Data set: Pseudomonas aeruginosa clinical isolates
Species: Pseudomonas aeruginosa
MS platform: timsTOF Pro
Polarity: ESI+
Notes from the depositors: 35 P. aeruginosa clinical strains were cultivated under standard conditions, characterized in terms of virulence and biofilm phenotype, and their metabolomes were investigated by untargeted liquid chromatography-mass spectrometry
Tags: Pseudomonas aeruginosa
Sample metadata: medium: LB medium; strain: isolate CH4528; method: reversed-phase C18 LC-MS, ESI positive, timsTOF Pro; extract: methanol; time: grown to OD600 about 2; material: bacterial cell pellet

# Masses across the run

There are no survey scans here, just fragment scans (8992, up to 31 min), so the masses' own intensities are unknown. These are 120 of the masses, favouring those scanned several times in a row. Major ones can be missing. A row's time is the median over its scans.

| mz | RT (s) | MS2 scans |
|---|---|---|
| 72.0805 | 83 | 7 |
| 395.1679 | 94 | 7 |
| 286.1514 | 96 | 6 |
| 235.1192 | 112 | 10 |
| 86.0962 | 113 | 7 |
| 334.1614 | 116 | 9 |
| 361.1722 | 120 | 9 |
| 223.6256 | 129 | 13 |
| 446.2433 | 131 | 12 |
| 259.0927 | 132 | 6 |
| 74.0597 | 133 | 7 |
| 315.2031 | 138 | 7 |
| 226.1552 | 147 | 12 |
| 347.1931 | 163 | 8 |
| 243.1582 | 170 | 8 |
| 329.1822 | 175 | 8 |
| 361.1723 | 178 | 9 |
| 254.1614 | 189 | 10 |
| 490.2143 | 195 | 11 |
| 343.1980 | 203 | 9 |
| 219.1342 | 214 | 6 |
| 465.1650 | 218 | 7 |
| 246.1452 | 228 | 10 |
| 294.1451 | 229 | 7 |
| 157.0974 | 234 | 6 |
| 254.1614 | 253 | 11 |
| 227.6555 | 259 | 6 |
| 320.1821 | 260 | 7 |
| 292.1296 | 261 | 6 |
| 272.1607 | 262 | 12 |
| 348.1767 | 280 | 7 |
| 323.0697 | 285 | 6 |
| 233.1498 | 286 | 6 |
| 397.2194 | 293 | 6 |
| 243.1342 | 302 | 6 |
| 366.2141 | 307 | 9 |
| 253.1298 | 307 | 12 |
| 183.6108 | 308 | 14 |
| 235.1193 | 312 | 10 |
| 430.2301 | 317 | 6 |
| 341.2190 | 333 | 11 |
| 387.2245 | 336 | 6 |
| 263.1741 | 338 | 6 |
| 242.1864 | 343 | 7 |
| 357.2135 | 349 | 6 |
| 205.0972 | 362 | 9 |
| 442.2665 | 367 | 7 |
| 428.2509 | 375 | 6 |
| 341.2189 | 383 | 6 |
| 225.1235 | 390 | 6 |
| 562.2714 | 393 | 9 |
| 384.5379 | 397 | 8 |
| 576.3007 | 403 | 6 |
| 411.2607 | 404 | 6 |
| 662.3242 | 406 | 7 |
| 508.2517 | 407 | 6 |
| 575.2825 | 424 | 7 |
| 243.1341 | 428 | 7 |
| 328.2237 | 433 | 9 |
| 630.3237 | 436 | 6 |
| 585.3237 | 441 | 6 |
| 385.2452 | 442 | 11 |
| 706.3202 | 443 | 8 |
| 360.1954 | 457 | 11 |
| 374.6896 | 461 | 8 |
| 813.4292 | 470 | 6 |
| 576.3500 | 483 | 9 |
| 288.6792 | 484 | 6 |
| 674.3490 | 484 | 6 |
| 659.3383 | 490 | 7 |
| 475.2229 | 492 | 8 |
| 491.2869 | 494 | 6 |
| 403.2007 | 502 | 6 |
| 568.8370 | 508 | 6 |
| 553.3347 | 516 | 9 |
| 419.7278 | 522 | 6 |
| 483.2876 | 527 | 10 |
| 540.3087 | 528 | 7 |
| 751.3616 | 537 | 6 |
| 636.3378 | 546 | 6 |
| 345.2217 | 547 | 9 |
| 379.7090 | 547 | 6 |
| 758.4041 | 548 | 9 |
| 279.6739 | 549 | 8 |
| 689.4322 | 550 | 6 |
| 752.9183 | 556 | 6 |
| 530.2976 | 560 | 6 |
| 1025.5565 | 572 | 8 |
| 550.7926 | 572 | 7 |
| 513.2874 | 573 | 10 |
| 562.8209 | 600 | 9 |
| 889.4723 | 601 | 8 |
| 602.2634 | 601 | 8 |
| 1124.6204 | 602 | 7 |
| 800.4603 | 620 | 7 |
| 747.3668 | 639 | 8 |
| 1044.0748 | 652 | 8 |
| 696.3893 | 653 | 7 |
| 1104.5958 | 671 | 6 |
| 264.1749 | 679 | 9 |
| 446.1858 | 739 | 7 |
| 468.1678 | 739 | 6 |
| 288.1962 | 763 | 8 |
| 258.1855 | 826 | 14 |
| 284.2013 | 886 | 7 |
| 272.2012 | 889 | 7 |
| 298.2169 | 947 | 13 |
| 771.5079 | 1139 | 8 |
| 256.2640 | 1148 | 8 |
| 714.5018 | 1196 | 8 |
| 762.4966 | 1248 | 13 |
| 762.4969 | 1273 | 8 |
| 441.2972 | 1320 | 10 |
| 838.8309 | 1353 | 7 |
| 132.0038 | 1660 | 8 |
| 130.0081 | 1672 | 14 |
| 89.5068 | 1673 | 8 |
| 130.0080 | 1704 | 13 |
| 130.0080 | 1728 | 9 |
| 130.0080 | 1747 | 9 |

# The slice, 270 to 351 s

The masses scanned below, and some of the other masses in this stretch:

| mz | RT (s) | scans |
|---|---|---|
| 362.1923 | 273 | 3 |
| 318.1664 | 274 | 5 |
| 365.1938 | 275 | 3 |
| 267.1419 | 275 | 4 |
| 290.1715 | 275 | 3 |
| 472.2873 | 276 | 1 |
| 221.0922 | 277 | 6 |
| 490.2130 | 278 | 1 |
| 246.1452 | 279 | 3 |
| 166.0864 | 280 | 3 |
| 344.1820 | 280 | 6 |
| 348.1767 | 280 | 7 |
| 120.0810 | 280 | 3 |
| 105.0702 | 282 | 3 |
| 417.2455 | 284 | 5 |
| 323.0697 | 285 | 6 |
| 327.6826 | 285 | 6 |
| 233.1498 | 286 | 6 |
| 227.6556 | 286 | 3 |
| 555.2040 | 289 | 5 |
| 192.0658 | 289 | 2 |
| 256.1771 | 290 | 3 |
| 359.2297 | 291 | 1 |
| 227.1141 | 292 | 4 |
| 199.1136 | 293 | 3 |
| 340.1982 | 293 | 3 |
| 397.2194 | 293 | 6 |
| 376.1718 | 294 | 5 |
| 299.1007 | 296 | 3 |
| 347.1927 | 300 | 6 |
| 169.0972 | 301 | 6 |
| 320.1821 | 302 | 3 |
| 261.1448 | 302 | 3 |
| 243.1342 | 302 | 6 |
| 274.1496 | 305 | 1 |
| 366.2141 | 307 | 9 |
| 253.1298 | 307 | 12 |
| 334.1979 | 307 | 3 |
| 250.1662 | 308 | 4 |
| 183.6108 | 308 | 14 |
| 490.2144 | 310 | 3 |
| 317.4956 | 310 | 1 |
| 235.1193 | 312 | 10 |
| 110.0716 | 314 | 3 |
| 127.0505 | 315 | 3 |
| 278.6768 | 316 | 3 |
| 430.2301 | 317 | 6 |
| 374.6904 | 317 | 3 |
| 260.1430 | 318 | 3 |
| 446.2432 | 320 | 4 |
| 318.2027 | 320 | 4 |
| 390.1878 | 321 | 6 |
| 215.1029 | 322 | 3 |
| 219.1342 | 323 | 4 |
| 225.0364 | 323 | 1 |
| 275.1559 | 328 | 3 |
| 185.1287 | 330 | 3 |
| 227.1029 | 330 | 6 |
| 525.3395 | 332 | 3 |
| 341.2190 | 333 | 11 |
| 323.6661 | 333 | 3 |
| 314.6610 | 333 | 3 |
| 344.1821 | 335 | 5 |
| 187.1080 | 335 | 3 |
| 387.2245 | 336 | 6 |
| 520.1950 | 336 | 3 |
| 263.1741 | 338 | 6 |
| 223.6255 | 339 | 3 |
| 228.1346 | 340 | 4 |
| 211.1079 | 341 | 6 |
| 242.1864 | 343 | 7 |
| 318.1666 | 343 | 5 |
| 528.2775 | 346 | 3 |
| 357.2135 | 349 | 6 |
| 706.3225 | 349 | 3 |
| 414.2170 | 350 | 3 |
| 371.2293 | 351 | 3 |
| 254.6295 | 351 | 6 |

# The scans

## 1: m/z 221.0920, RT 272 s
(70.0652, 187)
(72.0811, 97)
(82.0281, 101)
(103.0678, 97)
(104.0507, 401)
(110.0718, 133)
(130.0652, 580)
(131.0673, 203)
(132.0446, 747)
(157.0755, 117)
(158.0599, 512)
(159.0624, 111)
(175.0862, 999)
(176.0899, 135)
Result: Ion C11H13N2O3+, likely [M+H]+ of C11H12N2O3; structure open. Class: Indoles and derivatives.
Annotated peaks:
  70.0652 C4H8N+ (C7H5NO3 lost)
  82.0281 C4H4NO+ (C7H9NO2 lost)
  130.0652 C9H8N+ (C2H5NO3 lost)
  132.0446 C8H6NO+ (C3H7NO2 lost)
  157.0755 C10H9N2+ (CH2O2 + H2O lost)
  158.0599 C10H8NO+ (CH5NO2 lost)
  175.0862 C10H11N2O+ (CH2O2 lost)
Chance of each structure for C11H12N2O3 [M+H]+:
  Oxindolylalanine, NC(CC1C(=O)Nc2ccccc21)C(=O)O 0.20
  2-amino-3-(3-hydroxyindol-3-yl)propanoic acid, NC(CC1(O)C=Nc2ccccc21)C(=O)O 0.05
  2-(3-amino-2-oxo-3,4-dihydro-1H-quinolin-4-yl)acetic acid, NC1C(=O)Nc2ccccc2C1CC(=O)O 0.04
  NC1CC2(O)C(O)c3ccccc3N2C1=O (in silico) 0.03
  something else 0.68

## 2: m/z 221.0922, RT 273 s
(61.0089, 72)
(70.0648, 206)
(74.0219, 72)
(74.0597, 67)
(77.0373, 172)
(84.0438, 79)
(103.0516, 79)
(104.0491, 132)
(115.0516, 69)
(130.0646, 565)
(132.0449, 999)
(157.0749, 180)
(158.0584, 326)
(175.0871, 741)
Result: Ion C11H13N2O3+, likely [M+H]+ of C11H12N2O3; structure open. Class: Indoles and derivatives.
Annotated peaks:
  70.0648 C4H8N+ (C7H5NO3 lost)
  74.0597 C3H8NO+ (C8H5NO2 lost)
  84.0438 C4H6NO+ (C7H7NO2 lost)
  104.0491 C7H6N+ (C4H7NO3 lost)
  130.0646 C9H8N+ (C2H5NO3 lost)
  132.0449 C8H6NO+ (C3H7NO2 lost)
  175.0871 C10H11N2O+ (CH2O2 lost)
Chance of each structure for C11H12N2O3 [M+H]+:
  Oxindolylalanine, NC(CC1C(=O)Nc2ccccc21)C(=O)O 0.21
  2-amino-3-(3-hydroxyindol-3-yl)propanoic acid, NC(CC1(O)C=Nc2ccccc21)C(=O)O 0.05
  2-(3-amino-2-oxo-3,4-dihydro-1H-quinolin-4-yl)acetic acid, NC1C(=O)Nc2ccccc2C1CC(=O)O 0.04
  NC1CC2(O)C(O)c3ccccc3N2C1=O (in silico) 0.03
  something else 0.67

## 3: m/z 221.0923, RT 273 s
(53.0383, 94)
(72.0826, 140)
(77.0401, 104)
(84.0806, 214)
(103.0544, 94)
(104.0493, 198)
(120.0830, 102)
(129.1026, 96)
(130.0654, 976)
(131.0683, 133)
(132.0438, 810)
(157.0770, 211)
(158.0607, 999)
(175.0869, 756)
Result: Ion C11H13N2O3+, likely [M+H]+ of C11H12N2O3; structure open. Class: Indoles and derivatives.
Annotated peaks:
  53.0383 C4H5+ (C7H8N2O3 lost)
  84.0806 C5H10N+ (C6H3NO3 lost)
  103.0544 C8H7+ (C3H6N2O3 lost)
  104.0493 C7H6N+ (C4H7NO3 lost)
  130.0654 C9H8N+ (C2H5NO3 lost)
  132.0438 C8H6NO+ (C3H7NO2 lost)
  157.0770 C10H9N2+ (CH2O2 + H2O lost)
  158.0607 C10H8NO+ (CH5NO2 lost)
  175.0869 C10H11N2O+ (CH2O2 lost)
Chance of each structure for C11H12N2O3 [M+H]+:
  Oxindolylalanine, NC(CC1C(=O)Nc2ccccc21)C(=O)O 0.21
  2-amino-3-(3-hydroxyindol-3-yl)propanoic acid, NC(CC1(O)C=Nc2ccccc21)C(=O)O 0.05
  2-(3-amino-2-oxo-3,4-dihydro-1H-quinolin-4-yl)acetic acid, NC1C(=O)Nc2ccccc2C1CC(=O)O 0.04
  NC1CC2(O)C(O)c3ccccc3N2C1=O (in silico) 0.03
  something else 0.67

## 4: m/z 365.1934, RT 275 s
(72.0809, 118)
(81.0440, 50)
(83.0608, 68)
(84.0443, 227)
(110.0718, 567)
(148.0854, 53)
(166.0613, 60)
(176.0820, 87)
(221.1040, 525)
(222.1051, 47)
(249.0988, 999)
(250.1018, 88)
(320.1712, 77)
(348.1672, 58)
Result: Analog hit: Thyrotropin releasing hormone | N=C(O)C1CCCN1C(=O)C(Cc1cnc[nH]1)N=C(O)C1CCC(O)=N1 | [M+H]+ | delta +2.0157 | +H2. (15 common, 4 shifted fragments) That gives C16H24N6O4 ([M+H]+). Treat the relationship as a lead only.
Annotated peaks:
  72.0809 C4H10N+
  81.0440 C4H5N2+
  83.0608 C4H7N2+
  84.0443 C4H6NO+
  110.0718 C5H8N3+
  166.0613 C7H8N3O2+ (C9H17N3O2 lost)
  176.0820 C9H10N3O+ (C7H15N3O3 lost)
  221.1040 C10H13N4O2+ (C6H12N2O2 lost)
  249.0988 C11H13N4O3+ (C5H12N2O lost)

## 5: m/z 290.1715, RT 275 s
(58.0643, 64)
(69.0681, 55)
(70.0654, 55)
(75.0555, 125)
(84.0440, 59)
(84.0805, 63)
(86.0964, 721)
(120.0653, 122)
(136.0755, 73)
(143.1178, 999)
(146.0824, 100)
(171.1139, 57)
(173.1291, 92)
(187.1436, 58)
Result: Ion C12H24N3O5+, likely [M+H]+ of C12H23N3O5; structure open.
Annotated peaks:
  58.0643 C3H8N+
  70.0654 C4H8N+
  75.0555 C2H7N2O+
  84.0440 C4H6NO+
  84.0805 C5H10N+
  86.0964 C5H12N+
  120.0653 C4H10NO3+ (C8H14N2O2 lost)
  136.0755 C8H10NO+
  143.1178 C7H15N2O+ (C5H9NO4 lost)
  171.1139 C8H15N2O2+ (C4H9NO3 lost)
  173.1291 C8H17N2O2+ (C4H7NO3 lost)
  187.1436 C9H19N2O2+ (C3H5NO3 lost)
Chance of each structure for C12H23N3O5 [M+H]+:
  Gly-Ile-Thr, CCC(C)C(NC(=O)CN)C(=O)NC(C(=O)O)C(C)O 0.23
  Gly-Leu-Thr, CC(C)CC(NC(=O)CN)C(=O)NC(C(=O)O)C(C)O 0.05
  something else 0.72

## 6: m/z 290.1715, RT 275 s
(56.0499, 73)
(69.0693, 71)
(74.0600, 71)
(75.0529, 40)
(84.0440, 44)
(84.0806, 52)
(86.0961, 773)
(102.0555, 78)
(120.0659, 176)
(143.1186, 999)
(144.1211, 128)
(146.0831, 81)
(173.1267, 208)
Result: Ion C12H24N3O5+, likely [M+H]+ of C12H23N3O5; structure open.
Annotated peaks:
  56.0499 C3H6N+
  69.0693 C5H9+
  74.0600 C3H8NO+
  84.0440 C4H6NO+
  84.0806 C5H10N+
  86.0961 C5H12N+
  102.0555 C4H8NO2+ (C8H16N2O3 lost)
  120.0659 C4H10NO3+ (C8H14N2O2 lost)
  143.1186 C7H15N2O+ (C5H9NO4 lost)
Chance of each structure for C12H23N3O5 [M+H]+:
  Gly-Ile-Thr, CCC(C)C(NC(=O)CN)C(=O)NC(C(=O)O)C(C)O 0.23
  Gly-Leu-Thr, CC(C)CC(NC(=O)CN)C(=O)NC(C(=O)O)C(C)O 0.05
  something else 0.72

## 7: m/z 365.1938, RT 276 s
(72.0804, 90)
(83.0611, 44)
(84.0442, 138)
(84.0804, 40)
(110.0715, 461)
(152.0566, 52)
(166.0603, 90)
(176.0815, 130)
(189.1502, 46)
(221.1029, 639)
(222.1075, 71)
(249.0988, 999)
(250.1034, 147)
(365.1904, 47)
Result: Ion C16H25N6O4+, likely [M+H]+ of C16H24N6O4; structure open.
Annotated peaks:
  72.0804 C4H10N+
  83.0611 C4H7N2+
  84.0442 C4H6NO+
  84.0804 C5H10N+
  110.0715 C5H8N3+
  152.0566 C5H6N5O+
  176.0815 C9H10N3O+ (C7H15N3O3 lost)
  221.1029 C10H13N4O2+ (C6H12N2O2 lost)
  249.0988 C11H13N4O3+ (C5H12N2O lost)
  365.1904 C16H25N6O4+ precursor
Chance of each structure for C16H24N6O4 [M+H]+:
  CC(C)C(NC(=O)C(Cc1cnc[nH]1)NC(=O)C1CCC(=O)N1)C(N)=O 0.27
  something else 0.73

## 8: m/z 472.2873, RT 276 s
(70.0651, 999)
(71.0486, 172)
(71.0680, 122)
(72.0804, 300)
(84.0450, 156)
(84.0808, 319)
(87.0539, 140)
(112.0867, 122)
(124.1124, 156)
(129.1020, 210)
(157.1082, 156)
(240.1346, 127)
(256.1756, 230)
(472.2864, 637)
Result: By mass alone: 157.1082 C6H13N4O+, 124.1124 C8H14N+, 112.0867 C5H10N3+, 84.0808 C5H10N+, 84.0450 C4H6NO+, 72.0804 C4H10N+, 70.0651 C4H8N+.

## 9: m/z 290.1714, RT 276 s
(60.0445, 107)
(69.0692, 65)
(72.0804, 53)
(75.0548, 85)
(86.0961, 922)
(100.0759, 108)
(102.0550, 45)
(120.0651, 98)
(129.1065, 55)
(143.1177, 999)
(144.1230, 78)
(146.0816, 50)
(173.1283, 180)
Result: Ion C12H24N3O5+, likely [M+H]+ of C12H23N3O5; structure open.
Annotated peaks:
  60.0445 C2H6NO+
  69.0692 C5H9+
  72.0804 C4H10N+
  75.0548 C2H7N2O+
  86.0961 C5H12N+
  100.0759 C5H10NO+ (C7H14N2O4 lost)
  102.0550 C4H8NO2+ (C8H16N2O3 lost)
  120.0651 C4H10NO3+ (C8H14N2O2 lost)
  143.1177 C7H15N2O+ (C5H9NO4 lost)
  146.0816 C6H12NO3+ (C6H12N2O2 lost)
  173.1283 C8H17N2O2+ (C4H7NO3 lost)
Chance of each structure for C12H23N3O5 [M+H]+:
  Gly-Ile-Thr, CCC(C)C(NC(=O)CN)C(=O)NC(C(=O)O)C(C)O 0.23
  Gly-Leu-Thr, CC(C)CC(NC(=O)CN)C(=O)NC(C(=O)O)C(C)O 0.05
  something else 0.72

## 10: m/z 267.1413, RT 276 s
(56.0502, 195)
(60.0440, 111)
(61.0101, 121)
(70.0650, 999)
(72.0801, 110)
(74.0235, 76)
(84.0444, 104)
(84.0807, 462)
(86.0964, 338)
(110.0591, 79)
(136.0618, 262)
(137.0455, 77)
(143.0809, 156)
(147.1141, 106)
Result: By mass alone: 86.0964 C5H12N+, 84.0807 C5H10N+, 84.0444 C4H6NO+, 74.0235 C2H4NO2+, 70.0650 C4H8N+, 60.0440 C2H6NO+.

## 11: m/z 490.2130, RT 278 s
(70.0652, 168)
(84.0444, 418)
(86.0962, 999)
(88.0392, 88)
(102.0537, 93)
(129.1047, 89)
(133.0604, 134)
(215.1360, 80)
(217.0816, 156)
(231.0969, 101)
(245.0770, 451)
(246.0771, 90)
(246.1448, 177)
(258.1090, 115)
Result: Ion C19H32N5O10+, likely [M+H]+ of C19H31N5O10; structure open. Class: Polypeptides.
Annotated peaks:
  70.0652 C4H8N+
  84.0444 C4H6NO+
  86.0962 C5H12N+
  88.0392 C3H6NO2+
  133.0604 C4H9N2O3+
  217.0816 C8H13N2O5+
  245.0770 C9H13N2O6+
  246.1448 C10H20N3O4+
  258.1090 C10H16N3O5+

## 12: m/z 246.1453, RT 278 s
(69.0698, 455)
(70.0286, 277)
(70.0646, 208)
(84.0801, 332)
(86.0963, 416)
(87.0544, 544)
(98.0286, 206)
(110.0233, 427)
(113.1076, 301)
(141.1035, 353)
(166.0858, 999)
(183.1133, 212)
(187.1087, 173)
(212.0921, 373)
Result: Ion C10H20N3O4+, likely [M+H]+ of C10H19N3O4; structure open. Class: Carboxylic acids and derivatives.
Annotated peaks:
  69.0698 C5H9+ (C5H11N3O4 lost)
  70.0286 C3H4NO+ (C7H16N2O3 lost)
  70.0646 C4H8N+ (C6H12N2O4 lost)
  84.0801 C5H10N+ (C5H10N2O4 lost)
  86.0963 C5H12N+ (C5H8N2O4 lost)
  87.0544 C3H7N2O+ (C7H13NO3 lost)
  110.0233 C5H4NO2+
  113.1076 C6H13N2+ (C4H7NO4 lost)
  166.0858 C9H12NO2+
  183.1133 C9H15N2O2+ (CH5NO2 lost)
  187.1087 C8H15N2O3+ (C2H5NO lost)

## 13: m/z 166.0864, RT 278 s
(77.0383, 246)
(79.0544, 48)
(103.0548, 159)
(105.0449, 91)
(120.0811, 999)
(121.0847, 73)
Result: Ion formula C9H12NO2+; adduct and structure open. Class: Carboxylic acids and derivatives.
Annotated peaks:
  77.0383 C6H5+ (C3H7NO2 lost)
  79.0544 C6H7+ (C3H5NO2 lost)
  103.0548 C8H7+ (CH5NO2 lost)
  120.0811 C8H10N+ (CH2O2 lost)

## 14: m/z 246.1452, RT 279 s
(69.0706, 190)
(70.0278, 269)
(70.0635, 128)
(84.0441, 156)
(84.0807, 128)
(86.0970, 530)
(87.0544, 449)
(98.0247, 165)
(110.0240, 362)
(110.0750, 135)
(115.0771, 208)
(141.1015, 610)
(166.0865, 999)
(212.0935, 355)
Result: Ion C10H20N3O4+, likely [M+H]+ of C10H19N3O4; structure open. Class: Carboxylic acids and derivatives.
Annotated peaks:
  69.0706 C5H9+ (C5H11N3O4 lost)
  84.0441 C4H6NO+ (C6H14N2O3 lost)
  84.0807 C5H10N+ (C5H10N2O4 lost)
  86.0970 C5H12N+ (C5H8N2O4 lost)
  87.0544 C3H7N2O+ (C7H13NO3 lost)
  98.0247 C4H4NO2+ (C6H16N2O2 lost)
  110.0240 C5H4NO2+
  141.1015 C7H13N2O+ (C3H7NO3 lost)
  166.0865 C9H12NO2+
Chance of each structure for C10H19N3O4 [M+H]+:
  Asparaginyl-Isoleucine, CCC(C)C(NC(=O)C(N)CC(N)=O)C(=O)O 0.08
  Asn-Leu, CC(C)CC(NC(=O)C(N)CC(N)=O)C(=O)O 0.06
  something else 0.86

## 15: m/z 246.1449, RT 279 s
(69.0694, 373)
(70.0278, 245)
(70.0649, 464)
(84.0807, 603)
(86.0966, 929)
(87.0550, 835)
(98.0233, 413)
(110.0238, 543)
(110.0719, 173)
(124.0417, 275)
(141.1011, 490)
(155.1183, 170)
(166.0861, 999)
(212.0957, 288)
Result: Ion C10H20N3O4+, likely [M+H]+ of C10H19N3O4; structure open. Class: Carboxylic acids and derivatives.
Annotated peaks:
  69.0694 C5H9+ (C5H11N3O4 lost)
  70.0649 C4H8N+ (C6H12N2O4 lost)
  84.0807 C5H10N+ (C5H10N2O4 lost)
  86.0966 C5H12N+ (C5H8N2O4 lost)
  87.0550 C3H7N2O+ (C7H13NO3 lost)
  98.0233 C4H4NO2+ (C6H16N2O2 lost)
  110.0238 C5H4NO2+
  110.0719 C5H8N3+ (C5H12O4 lost)
  155.1183 C8H15N2O+ (C2H5NO3 lost)
  166.0861 C9H12NO2+
Chance of each structure for C10H19N3O4 [M+H]+:
  Asparaginyl-Isoleucine, CCC(C)C(NC(=O)C(N)CC(N)=O)C(=O)O 0.08
  Asn-Leu, CC(C)CC(NC(=O)C(N)CC(N)=O)C(=O)O 0.06
  something else 0.86

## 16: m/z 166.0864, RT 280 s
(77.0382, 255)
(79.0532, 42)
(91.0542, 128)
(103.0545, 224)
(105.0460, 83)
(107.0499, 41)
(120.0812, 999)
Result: [M+H]+, C9H11NO2, NC(Cc1ccccc1)C(=O)O, Phenylalanine [level 2]. Compound class: Carboxylic acids and derivatives.
Annotated peaks:
  77.0382 C6H5+ phenyl
  91.0542 C7H7+ benzyl/tropylium
  103.0545 C8H7+ (CH5NO2 lost)
  107.0499 C7H7O+ (C2H5NO lost)
  120.0812 C8H10N+ phenylalanine immonium

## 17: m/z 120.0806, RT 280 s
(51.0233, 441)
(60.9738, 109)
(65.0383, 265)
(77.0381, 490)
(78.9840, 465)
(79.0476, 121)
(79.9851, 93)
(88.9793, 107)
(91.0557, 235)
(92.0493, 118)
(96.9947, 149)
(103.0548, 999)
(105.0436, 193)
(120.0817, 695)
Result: Ion formula C8H10N+; adduct and structure open. May be an in-source fragment.
Annotated peaks:
  51.0233 C4H3+ (C4H7N lost)
  65.0383 C5H5+ (C3H5N lost)
  77.0381 C6H5+ (C2H5N lost)
  92.0493 C6H6N+ (C2H4 lost)
  103.0548 C8H7+ (NH3 lost)
  120.0817 C8H10N+ precursor

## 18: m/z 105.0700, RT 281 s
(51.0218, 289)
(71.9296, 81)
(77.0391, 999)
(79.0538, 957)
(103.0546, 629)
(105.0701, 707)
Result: Ion formula C8H9+; adduct and structure open.
Annotated peaks:
  77.0391 C6H5+ (C2H4 lost)
  79.0538 C6H7+ (C2H2 lost)
  105.0701 C8H9+ precursor

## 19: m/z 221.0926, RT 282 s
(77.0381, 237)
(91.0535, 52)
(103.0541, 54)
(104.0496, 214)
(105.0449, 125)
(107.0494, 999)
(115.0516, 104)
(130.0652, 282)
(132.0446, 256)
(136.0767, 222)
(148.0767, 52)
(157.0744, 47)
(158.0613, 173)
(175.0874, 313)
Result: Ion C11H13N2O3+, likely [M+H]+ of C11H12N2O3; structure open.
Annotated peaks:
  77.0381 C6H5+ (C5H8N2O3 lost)
  91.0535 C7H7+ (C4H6N2O3 lost)
  103.0541 C8H7+ (C3H6N2O3 lost)
  104.0496 C7H6N+ (C4H7NO3 lost)
  105.0449 C6H5N2+ (C5H8O3 lost)
  107.0494 C7H7O+ (C4H6N2O2 lost)
  130.0652 C9H8N+ (C2H5NO3 lost)
  132.0446 C8H6NO+ (C3H7NO2 lost)
  136.0767 C8H10NO+ (C3H3NO2 lost)
  148.0767 C9H10NO+ (C2H3NO2 lost)
  175.0874 C10H11N2O+ (CH2O2 lost)
Chance of each structure for C11H12N2O3 [M+H]+:
  Oxindolylalanine, NC(CC1C(=O)Nc2ccccc21)C(=O)O 0.20
  O=C1CNC(=O)C(Cc2ccc(O)cc2)N1 0.03
  something else 0.77

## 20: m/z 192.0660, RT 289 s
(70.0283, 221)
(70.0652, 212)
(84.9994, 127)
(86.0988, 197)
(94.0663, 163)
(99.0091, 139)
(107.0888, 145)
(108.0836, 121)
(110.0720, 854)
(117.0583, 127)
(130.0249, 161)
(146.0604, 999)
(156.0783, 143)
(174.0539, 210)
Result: Ion formula C10H10NO3+; adduct and structure open. May be an in-source fragment.
Annotated peaks:
  70.0283 C3H4NO+ (C7H6O2 lost)
  117.0583 C8H7N+•
  146.0604 C9H8NO+ (CH2O2 lost)

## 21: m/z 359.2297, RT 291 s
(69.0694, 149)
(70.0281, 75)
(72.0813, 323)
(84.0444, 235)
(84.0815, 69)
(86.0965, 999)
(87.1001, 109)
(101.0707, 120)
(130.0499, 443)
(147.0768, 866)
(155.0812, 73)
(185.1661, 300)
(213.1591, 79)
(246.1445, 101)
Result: Ion C16H31N4O5+, likely [M+H]+ of C16H30N4O5; structure open. Class: Polypeptides.
Annotated peaks:
  69.0694 C5H9+
  70.0281 C3H4NO+
  72.0813 C4H10N+
  84.0444 C4H6NO+
  84.0815 C5H10N+
  86.0965 C5H12N+
  101.0707 C4H9N2O+
  130.0499 C5H8NO3+
  147.0768 C5H11N2O3+
  155.0812 C7H11N2O2+
  213.1591 C11H21N2O2+ (C5H10N2O3 lost)
  246.1445 C10H20N3O4+ (C6H11NO lost)
Chance of each structure for C16H30N4O5 [M+H]+:
  Val-Leu-Gln, CC(C)CC(NC(=O)C(N)C(C)C)C(=O)NC(CCC(N)=O)C(=O)O 0.21
  Val-Ile-Gln, CCC(C)C(NC(=O)C(N)C(C)C)C(=O)NC(CCC(N)=O)C(=O)O 0.12
  something else 0.67

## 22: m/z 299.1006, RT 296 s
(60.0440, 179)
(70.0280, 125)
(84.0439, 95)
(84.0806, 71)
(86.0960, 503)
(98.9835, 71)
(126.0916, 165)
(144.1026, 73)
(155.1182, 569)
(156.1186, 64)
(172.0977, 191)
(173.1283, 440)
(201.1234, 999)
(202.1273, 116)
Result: Ion C9H20N2O7P+, likely [M+H]+ of C9H19N2O7P; structure open. Class: Carboxylic acids and derivatives.
Annotated peaks:
  60.0440 C2H6NO+
  70.0280 C3H4NO+
  84.0439 C4H6NO+
  84.0806 C5H10N+
  86.0960 C5H12N+
  98.9835 H4O4P+
  126.0916 C7H12NO+ (C2H8NO6P lost)
  144.1026 C7H14NO2+ (C2H6NO5P lost)
  155.1182 C8H15N2O+ (CH5O6P lost)
  172.0977 C8H14NO3+ (CH6NO4P lost)
  173.1283 C8H17N2O2+ (CH3O5P lost)
  201.1234 C9H17N2O3+ (H3PO4 lost)
Chance of each structure for C9H19N2O7P [M+H]+:
  CC(C)CC(NC(=O)C(N)COP(=O)(O)O)C(=O)O (in silico) 0.07
  CCC(C)C(NC(=O)C(N)COP(=O)(O)O)C(=O)O (in silico) 0.04
  something else 0.89

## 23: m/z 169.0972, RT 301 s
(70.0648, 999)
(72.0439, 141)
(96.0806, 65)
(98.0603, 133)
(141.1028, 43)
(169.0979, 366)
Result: Ion formula C8H13N2O2+; adduct and structure open. Class: Carboxylic acids and derivatives.
Annotated peaks:
  70.0648 C4H8N+ (C4H5NO2 lost)
  72.0439 C3H6NO+ (C5H7NO lost)
  96.0806 C6H10N+ (C2H3NO2 lost)
  98.0603 C5H8NO+ (C3H5NO lost)
  141.1028 C7H13N2O+ (CO lost)
  169.0979 C8H13N2O2+ precursor

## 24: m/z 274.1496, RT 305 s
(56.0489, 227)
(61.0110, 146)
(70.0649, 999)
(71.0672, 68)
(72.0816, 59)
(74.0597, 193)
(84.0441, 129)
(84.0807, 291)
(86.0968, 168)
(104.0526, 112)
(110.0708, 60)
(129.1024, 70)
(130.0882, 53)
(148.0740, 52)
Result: By mass alone: 129.1024 C6H13N2O+, 110.0708 C5H8N3+, 74.0597 C3H8NO+, 70.0649 C4H8N+, 56.0489 C3H6N+.

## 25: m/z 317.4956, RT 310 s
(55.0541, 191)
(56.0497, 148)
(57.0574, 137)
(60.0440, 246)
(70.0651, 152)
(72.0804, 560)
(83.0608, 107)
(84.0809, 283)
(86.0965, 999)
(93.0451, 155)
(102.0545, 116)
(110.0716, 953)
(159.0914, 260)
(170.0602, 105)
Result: By mass alone: 110.0716 C5H8N3+, 102.0545 C4H8NO2+, 93.0451 C5H5N2+, 86.0965 C5H12N+, 84.0809 C5H10N+, 83.0608 C4H7N2+, 72.0804 C4H10N+, 70.0651 C4H8N+, 60.0440 C2H6NO+, 56.0497 C3H6N+, 55.0541 C4H7+.

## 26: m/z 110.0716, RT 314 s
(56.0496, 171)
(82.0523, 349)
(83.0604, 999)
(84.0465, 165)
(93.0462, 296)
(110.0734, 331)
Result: Ion formula C5H8N3+; adduct and structure open. May be an in-source fragment.
Annotated peaks:
  56.0496 C3H6N+ (C2H2N2 lost)
  83.0604 C4H7N2+ (HCN lost)

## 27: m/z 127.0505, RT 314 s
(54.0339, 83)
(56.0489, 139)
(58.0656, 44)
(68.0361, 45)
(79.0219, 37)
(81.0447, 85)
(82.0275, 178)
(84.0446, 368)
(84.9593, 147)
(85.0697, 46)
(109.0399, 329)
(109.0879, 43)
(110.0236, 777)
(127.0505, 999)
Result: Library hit: Thymine; C5H6N2O2; [M+H]+; Cc1c[nH]c(=O)[nH]c1=O. Belongs to Organoheterocyclic compounds > Diazines.
Annotated peaks:
  54.0339 C3H4N+ (C2H3NO2 lost)
  56.0489 C3H6N+ (C2HNO2 lost)
  81.0447 C4H5N2+ (CH2O2 lost)
  84.0446 C4H6NO+ (HNCO lost)
  109.0399 C5H5N2O+ (H2O lost)
  110.0236 C5H4NO2+ (NH3 lost)
  127.0505 C5H7N2O2+ precursor

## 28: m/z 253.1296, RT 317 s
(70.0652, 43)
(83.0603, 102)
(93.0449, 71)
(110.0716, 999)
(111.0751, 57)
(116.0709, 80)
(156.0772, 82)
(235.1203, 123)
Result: Ion formula C11H17N4O3+; adduct and structure open. Class: Carboxylic acids and derivatives.
Annotated peaks:
  70.0652 C4H8N+ (C7H9N3O3 lost)
  83.0603 C4H7N2+ (C7H10N2O3 lost)
  93.0449 C5H5N2+ (C6H12N2O3 lost)
  110.0716 C5H8N3+ (C6H9NO3 lost)
  116.0709 C5H10NO2+ (C6H7N3O lost)
  156.0772 C6H10N3O2+ (C5H7NO lost)

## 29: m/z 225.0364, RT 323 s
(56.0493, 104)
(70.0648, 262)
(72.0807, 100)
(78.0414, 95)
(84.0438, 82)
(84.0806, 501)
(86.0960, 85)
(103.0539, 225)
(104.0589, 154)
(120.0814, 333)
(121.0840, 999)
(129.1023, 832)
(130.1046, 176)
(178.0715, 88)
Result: Not annotated.

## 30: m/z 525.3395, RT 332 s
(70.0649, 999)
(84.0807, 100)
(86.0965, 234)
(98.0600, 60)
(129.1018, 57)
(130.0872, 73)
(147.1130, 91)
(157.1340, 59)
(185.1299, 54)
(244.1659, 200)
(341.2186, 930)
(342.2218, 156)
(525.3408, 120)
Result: Ion C25H45N6O6+, likely [M+H]+ of C25H44N6O6; structure open. Class: Polypeptides.
Annotated peaks:
  70.0649 C4H8N+
  84.0807 C5H10N+
  86.0965 C5H12N+
  98.0600 C5H8NO+
  129.1018 C6H13N2O+
  130.0872 C6H12NO2+
  147.1130 C6H15N2O2+
  157.1340 C8H17N2O+
  244.1659 C11H22N3O3+
  341.2186 C16H29N4O4+ (C9H16N2O2 lost)
  525.3408 C25H45N6O6+ precursor
Chance of each structure for C25H44N6O6 [M+H]+:
  CCC(C)C(NC(=O)C(C)N)C(=O)N1CCCC1C(=O)N1CCCC1C(=O)NC(CCCCN)C(=O)O (in silico) 0.15
  CC(C)CC(NC(=O)C(C)N)C(=O)N1CCCC1C(=O)N1CCCC1C(=O)NC(CCCCN)C(=O)O (in silico) 0.09
  something else 0.76

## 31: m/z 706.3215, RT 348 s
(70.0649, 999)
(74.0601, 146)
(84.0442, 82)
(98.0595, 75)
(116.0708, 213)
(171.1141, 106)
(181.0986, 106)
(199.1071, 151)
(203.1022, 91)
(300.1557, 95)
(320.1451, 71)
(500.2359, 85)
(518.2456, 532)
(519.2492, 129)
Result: By mass alone: 116.0708 C5H10NO2+, 84.0442 C4H6NO+, 74.0601 C3H8NO+, 70.0649 C4H8N+.

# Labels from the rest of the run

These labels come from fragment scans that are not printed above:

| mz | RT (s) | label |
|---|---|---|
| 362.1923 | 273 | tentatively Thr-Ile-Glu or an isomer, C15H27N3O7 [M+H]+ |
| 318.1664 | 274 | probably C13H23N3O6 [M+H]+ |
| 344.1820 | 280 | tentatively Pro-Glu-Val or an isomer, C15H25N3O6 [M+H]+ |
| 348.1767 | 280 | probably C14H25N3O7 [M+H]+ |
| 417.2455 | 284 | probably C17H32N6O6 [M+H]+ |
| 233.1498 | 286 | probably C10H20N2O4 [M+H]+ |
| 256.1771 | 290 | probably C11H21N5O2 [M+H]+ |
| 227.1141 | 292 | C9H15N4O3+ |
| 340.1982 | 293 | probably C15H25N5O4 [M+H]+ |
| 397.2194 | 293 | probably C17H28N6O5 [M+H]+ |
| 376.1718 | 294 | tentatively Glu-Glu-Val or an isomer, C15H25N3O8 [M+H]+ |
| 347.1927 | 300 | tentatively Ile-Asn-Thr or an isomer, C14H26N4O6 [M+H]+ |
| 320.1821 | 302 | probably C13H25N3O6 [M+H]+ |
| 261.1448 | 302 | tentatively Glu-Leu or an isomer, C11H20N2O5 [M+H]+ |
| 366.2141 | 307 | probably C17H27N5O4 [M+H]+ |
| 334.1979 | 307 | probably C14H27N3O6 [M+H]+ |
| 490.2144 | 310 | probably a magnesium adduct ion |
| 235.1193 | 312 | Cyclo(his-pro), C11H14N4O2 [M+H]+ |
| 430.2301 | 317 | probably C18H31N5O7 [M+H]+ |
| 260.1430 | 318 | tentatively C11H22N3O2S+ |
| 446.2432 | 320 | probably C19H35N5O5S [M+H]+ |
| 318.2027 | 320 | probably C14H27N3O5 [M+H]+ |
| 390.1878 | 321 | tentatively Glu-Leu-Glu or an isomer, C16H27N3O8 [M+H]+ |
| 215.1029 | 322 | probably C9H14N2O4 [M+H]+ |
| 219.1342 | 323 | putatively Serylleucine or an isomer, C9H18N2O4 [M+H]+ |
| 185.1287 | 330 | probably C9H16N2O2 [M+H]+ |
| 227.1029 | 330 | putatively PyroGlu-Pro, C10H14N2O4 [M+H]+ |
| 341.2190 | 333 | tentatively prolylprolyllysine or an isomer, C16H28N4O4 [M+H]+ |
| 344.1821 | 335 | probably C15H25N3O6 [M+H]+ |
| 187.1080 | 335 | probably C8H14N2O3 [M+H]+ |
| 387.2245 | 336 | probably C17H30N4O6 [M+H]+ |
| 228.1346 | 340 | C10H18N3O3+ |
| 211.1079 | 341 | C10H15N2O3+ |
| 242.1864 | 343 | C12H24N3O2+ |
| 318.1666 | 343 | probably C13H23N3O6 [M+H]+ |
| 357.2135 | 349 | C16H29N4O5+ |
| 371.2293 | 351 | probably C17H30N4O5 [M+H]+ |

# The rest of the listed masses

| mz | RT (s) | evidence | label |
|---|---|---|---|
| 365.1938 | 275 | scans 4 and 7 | probably C16H24N6O4 [M+H]+ |
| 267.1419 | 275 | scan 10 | not assigned |
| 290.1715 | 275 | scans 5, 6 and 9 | probably C12H23N3O5 [M+H]+ |
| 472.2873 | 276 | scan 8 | not assigned |
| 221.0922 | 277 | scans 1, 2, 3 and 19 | probably C11H12N2O3 [M+H]+ |
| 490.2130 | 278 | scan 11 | probably C19H31N5O10 [M+H]+ |
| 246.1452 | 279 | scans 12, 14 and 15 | probably C10H19N3O4 [M+H]+ |
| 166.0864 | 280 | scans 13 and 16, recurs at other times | putatively Phenylalanine, C9H11NO2 [M+H]+ (perhaps background, or a peak's tail) |
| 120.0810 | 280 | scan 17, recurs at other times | C8H10N+ (perhaps background, or a peak's tail) |
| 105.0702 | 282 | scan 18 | C8H9+ |
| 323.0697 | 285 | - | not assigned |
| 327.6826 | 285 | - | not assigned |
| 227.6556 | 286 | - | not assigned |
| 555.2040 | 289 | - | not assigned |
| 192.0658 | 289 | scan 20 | C10H10NO3+ |
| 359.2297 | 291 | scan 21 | probably C16H30N4O5 [M+H]+ |
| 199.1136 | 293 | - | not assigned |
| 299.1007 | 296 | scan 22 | probably C9H19N2O7P [M+H]+ |
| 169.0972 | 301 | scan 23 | C8H13N2O2+ |
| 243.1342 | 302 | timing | probably [M+H-H2O]+ of the molecule that gives 261.1448 (tentatively Glu-Leu or an isomer) |
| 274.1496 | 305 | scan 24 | not assigned |
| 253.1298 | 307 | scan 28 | C11H17N4O3+ |
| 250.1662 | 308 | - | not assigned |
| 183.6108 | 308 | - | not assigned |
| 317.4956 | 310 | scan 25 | not assigned |
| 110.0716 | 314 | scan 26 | C5H8N3+ |
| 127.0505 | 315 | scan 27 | putatively Thymine, C5H6N2O2 [M+H]+ |
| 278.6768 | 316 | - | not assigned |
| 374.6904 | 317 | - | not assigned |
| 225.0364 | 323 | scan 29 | not assigned |
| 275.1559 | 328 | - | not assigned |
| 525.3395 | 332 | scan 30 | probably C25H44N6O6 [M+H]+ |
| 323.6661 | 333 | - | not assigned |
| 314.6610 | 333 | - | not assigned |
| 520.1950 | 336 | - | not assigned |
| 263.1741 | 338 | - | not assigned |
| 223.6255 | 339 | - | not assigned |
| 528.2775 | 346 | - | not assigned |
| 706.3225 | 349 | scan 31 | not assigned |
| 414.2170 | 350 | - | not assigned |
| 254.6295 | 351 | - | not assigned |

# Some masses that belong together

- At 302 s, 2 masses probably come from one molecule, tentatively Glu-Leu or an isomer (C11H20N2O5): 261.1448 [M+H]+ and 243.1342 [M+H-H2O]+.